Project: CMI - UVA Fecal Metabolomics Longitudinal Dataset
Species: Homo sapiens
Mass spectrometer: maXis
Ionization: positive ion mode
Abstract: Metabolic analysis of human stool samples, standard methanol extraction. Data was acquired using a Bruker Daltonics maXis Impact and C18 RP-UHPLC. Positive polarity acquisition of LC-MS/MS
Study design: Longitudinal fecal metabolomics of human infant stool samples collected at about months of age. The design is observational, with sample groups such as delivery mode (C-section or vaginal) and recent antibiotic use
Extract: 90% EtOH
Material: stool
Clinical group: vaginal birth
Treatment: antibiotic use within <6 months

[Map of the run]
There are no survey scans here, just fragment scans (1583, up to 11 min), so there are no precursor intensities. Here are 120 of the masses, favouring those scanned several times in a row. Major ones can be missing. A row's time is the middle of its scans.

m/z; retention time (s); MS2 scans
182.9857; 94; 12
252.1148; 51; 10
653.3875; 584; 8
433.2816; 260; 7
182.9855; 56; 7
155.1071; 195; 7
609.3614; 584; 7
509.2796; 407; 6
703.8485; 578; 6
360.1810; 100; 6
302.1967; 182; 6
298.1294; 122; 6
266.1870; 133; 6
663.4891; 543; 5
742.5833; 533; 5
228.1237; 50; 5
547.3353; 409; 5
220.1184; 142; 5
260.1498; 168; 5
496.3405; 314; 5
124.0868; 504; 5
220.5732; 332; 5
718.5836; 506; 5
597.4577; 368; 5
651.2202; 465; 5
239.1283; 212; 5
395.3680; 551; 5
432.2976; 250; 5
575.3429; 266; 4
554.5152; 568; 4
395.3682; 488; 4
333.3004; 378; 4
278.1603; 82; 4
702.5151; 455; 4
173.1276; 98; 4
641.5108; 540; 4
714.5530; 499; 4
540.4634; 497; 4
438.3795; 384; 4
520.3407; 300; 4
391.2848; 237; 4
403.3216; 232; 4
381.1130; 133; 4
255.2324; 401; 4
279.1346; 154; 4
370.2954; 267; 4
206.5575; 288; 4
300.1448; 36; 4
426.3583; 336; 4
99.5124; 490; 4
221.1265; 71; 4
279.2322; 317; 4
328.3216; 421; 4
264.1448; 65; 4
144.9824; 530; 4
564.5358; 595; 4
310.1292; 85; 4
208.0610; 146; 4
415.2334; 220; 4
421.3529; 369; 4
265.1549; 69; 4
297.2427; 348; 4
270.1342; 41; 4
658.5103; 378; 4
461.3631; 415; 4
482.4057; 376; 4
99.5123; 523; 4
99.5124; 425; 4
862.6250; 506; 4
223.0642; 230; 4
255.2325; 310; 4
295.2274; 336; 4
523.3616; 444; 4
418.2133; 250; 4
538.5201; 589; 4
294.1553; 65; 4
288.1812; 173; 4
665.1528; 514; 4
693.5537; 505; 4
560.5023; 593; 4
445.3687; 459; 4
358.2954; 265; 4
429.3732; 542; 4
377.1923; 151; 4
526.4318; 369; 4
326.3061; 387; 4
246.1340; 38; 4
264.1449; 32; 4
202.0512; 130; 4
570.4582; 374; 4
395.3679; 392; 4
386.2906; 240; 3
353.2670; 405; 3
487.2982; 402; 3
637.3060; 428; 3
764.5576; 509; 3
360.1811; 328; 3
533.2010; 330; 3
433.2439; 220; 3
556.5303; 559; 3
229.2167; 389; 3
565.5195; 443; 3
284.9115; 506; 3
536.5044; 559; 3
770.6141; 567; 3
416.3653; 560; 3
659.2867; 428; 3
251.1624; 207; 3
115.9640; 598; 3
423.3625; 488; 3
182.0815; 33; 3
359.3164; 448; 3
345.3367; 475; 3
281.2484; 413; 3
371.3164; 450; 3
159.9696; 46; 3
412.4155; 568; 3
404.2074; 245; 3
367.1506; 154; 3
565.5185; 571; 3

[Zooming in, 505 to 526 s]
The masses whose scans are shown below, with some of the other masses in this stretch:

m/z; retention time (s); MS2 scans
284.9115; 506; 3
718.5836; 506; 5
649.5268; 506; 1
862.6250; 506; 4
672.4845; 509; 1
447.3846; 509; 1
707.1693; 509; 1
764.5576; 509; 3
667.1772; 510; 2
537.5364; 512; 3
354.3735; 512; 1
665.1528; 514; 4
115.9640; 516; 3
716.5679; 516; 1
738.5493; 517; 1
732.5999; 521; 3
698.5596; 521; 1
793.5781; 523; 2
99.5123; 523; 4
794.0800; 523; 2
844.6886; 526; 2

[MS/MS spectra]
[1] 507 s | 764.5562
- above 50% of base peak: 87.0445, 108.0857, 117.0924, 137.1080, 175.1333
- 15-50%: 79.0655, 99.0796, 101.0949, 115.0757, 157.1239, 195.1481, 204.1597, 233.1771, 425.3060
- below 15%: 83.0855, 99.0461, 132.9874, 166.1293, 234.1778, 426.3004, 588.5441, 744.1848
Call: By mass alone: 137.1080 C8H13N2+, 115.0757 C6H11O2+, 87.0445 C4H7O2+, 83.0855 C6H11+. No formula scored well. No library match.

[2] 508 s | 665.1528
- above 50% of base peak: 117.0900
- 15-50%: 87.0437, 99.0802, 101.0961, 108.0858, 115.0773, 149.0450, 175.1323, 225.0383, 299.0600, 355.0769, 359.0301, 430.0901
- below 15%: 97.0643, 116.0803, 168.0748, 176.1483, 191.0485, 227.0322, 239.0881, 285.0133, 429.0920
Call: By mass alone: 101.0961 C6H13O+, 87.0437 C4H7O2+. No formula scored well. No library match.

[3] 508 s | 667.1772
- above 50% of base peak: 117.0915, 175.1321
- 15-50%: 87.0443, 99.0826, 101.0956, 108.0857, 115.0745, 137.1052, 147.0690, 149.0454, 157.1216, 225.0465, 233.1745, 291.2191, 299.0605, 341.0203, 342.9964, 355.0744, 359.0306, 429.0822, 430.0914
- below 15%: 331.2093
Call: Likely siloxane background ion. This scan alone may not settle the call.

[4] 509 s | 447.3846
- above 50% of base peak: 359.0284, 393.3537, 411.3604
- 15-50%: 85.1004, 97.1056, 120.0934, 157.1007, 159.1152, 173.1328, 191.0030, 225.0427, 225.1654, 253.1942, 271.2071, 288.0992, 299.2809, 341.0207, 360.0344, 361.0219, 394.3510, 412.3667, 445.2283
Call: Best ion formula, uncertain: C29H51O3+. Some main peaks are unassigned, so the spectrum may be mixed.

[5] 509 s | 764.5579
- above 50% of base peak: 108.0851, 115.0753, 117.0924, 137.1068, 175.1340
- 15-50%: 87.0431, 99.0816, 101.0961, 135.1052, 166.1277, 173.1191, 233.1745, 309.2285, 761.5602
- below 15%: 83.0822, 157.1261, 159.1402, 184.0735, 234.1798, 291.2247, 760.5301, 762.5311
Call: By mass alone: 115.0753 C6H11O2+, 101.0961 C6H13O+. No formula scored well. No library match.

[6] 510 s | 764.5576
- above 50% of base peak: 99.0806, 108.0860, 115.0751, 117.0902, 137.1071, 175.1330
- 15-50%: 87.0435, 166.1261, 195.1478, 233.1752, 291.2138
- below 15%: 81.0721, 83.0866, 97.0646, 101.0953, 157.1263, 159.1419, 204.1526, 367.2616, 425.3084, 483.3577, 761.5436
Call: By mass alone: 137.1071 C8H13N2+, 99.0806 C6H11O+, 97.0646 C6H9O+, 87.0435 C4H7O2+. No formula scored well. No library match.

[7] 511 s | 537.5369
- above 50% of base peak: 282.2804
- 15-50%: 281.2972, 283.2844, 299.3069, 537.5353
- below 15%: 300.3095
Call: [M+H]+ of C34H68N2O2; a weak lead is N-[2-(hexadecanoylamino)ethyl]hexadecanamide, CCCCCCCCCCCCCCCC(=O)NCCNC(=O)CCCCCCCCCCCCCCC or something close to it. Likely class: Fatty Acyls. This scan alone may not settle the call.
Assigned peaks: 537.5353: C34H69N2O2+ (precursor) | 299.3069: C18H39N2O+ | 282.2804: C18H36NO+

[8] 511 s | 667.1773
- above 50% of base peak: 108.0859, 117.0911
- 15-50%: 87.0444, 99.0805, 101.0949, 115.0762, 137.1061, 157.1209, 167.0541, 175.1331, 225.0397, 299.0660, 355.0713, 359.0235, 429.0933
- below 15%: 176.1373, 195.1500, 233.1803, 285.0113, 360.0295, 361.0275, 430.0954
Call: Likely siloxane background ion. This scan alone may not settle the call.

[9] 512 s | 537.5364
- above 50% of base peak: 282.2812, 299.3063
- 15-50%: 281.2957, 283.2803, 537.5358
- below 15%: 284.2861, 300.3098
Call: Composition C34H69N2O2+; not identified further. This scan alone may not settle the call.

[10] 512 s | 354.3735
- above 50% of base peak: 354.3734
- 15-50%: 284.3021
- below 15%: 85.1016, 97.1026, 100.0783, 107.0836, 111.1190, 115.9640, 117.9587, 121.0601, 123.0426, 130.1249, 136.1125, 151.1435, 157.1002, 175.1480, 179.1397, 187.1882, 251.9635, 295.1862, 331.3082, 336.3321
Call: Best ion formula, uncertain: C23H48NO+. This scan alone may not settle the call.

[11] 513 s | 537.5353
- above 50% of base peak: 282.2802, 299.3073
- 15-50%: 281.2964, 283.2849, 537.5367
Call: [M+H]+ of C34H68N2O2; a weak lead is N-[2-(hexadecanoylamino)ethyl]hexadecanamide, CCCCCCCCCCCCCCCC(=O)NCCNC(=O)CCCCCCCCCCCCCCC or something close to it. Likely class: Fatty Acyls.
Assigned peaks: 537.5367: C34H69N2O2+ (precursor) | 282.2802: C18H36NO+ | 281.2964: C18H37N2+

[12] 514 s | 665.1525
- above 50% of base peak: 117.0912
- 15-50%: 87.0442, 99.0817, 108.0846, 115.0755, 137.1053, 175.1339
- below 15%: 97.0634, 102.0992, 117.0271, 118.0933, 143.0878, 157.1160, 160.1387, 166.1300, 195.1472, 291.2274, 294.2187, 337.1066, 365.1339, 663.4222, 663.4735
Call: By mass alone: 117.0912 C6H13O2+, 115.0755 C6H11O2+, 87.0442 C4H7O2+. No formula scored well. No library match.

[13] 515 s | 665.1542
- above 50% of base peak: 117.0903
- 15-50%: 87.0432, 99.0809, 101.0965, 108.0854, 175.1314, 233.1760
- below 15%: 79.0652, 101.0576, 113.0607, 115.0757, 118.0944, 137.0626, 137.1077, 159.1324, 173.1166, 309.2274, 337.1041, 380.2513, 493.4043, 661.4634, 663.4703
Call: By mass alone: 137.1077 C8H13N2+, 115.0757 C6H11O2+, 101.0965 C6H13O+, 99.0809 C6H11O+. No formula scored well. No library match.

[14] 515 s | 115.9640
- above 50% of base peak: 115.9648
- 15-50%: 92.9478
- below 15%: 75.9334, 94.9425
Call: Likely inorganic or metal-containing ion. This scan alone may not settle the call.

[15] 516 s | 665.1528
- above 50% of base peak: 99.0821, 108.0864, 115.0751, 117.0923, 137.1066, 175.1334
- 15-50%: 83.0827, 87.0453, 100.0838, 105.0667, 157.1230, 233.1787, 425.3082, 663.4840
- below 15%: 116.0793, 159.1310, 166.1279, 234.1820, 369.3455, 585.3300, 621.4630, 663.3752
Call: By mass alone: 157.1230 C9H17O2+. No formula scored well. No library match.

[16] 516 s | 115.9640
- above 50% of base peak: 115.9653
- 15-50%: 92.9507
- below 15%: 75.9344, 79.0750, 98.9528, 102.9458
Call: Likely inorganic or metal-containing ion.

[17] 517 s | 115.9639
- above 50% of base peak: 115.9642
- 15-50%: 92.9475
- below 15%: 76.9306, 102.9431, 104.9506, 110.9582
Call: Likely inorganic or metal-containing ion.

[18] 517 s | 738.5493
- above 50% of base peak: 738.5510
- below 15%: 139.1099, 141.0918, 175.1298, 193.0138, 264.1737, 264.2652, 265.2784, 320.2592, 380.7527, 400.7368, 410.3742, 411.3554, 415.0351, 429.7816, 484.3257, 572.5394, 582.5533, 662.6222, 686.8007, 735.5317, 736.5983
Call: Composition C40H77NNaO9+; not identified further. This ion alone may not settle the call.

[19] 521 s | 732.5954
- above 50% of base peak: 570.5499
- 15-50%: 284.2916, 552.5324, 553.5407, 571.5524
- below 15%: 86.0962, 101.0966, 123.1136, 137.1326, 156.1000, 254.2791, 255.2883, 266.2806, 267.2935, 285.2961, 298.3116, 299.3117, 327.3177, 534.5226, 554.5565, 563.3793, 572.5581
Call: Precursor loses C6H12O6 to 552.5324. By mass alone: 137.1326 C10H17+, 101.0966 C6H13O+. No formula scored well. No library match.

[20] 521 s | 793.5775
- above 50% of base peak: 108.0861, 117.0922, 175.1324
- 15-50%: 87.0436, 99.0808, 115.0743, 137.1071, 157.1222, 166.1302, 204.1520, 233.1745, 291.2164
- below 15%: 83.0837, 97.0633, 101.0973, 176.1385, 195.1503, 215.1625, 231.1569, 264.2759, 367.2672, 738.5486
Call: By mass alone: 157.1222 C9H17O2+, 137.1071 C8H13N2+, 99.0808 C6H11O+, 87.0436 C4H7O2+. No formula scored well. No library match.

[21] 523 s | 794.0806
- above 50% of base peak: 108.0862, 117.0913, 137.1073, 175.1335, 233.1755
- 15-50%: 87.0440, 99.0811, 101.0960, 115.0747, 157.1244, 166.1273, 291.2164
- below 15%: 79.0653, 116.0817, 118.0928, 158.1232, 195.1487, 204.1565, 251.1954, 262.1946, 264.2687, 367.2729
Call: By mass alone: 137.1073 C8H13N2+, 117.0913 C6H13O2+, 116.0817 C4H10N3O+, 101.0960 C6H13O+, 99.0811 C6H11O+, 87.0440 C4H7O2+. No formula scored well. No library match.

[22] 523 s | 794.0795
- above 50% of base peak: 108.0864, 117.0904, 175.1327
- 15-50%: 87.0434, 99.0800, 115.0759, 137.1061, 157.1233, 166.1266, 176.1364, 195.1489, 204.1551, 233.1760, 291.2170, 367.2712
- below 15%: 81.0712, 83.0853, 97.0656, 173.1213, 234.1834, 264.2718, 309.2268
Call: By mass alone: 115.0759 C6H11O2+, 83.0853 C6H11+. No formula scored well. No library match.

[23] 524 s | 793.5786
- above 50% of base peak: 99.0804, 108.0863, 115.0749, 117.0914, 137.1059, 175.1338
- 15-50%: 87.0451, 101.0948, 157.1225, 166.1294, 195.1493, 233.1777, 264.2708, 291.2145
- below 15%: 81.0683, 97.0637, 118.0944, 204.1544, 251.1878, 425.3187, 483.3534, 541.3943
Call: By mass alone: 157.1225 C9H17O2+, 117.0914 C6H13O2+, 99.0804 C6H11O+. No formula scored well. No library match.

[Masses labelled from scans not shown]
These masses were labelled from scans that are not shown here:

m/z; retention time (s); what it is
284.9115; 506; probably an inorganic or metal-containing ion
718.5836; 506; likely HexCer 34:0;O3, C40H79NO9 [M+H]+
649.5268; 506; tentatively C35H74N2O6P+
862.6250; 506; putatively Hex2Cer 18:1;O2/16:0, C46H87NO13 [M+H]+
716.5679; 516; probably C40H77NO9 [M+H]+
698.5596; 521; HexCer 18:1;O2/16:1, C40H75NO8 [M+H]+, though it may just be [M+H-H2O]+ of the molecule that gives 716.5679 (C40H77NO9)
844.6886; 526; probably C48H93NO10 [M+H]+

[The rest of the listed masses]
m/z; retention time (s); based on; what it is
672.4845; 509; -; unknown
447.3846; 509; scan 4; tentatively C29H51O3+ (the spectrum may be mixed)
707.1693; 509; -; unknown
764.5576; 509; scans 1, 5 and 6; unknown
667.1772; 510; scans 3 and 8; probably a siloxane background ion
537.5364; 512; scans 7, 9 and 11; tentatively N-[2-(hexadecanoylamino)ethyl]hexadecanamide or an isomer, C34H68N2O2 [M+H]+, usually a lab contaminant
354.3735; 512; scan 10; tentatively C23H48NO+
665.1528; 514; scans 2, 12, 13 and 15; unknown
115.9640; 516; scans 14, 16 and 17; probably an inorganic or metal-containing ion
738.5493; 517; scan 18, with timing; probably [M+Na]+ of the molecule that gives 716.5679 (C40H77NO9)
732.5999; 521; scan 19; unknown
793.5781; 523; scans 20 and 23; unknown
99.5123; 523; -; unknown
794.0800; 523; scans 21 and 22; unknown

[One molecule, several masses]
- At 516 s, 2 masses probably come from one molecule, C40H77NO9: 716.5679 [M+H]+ and 738.5493 [M+Na]+.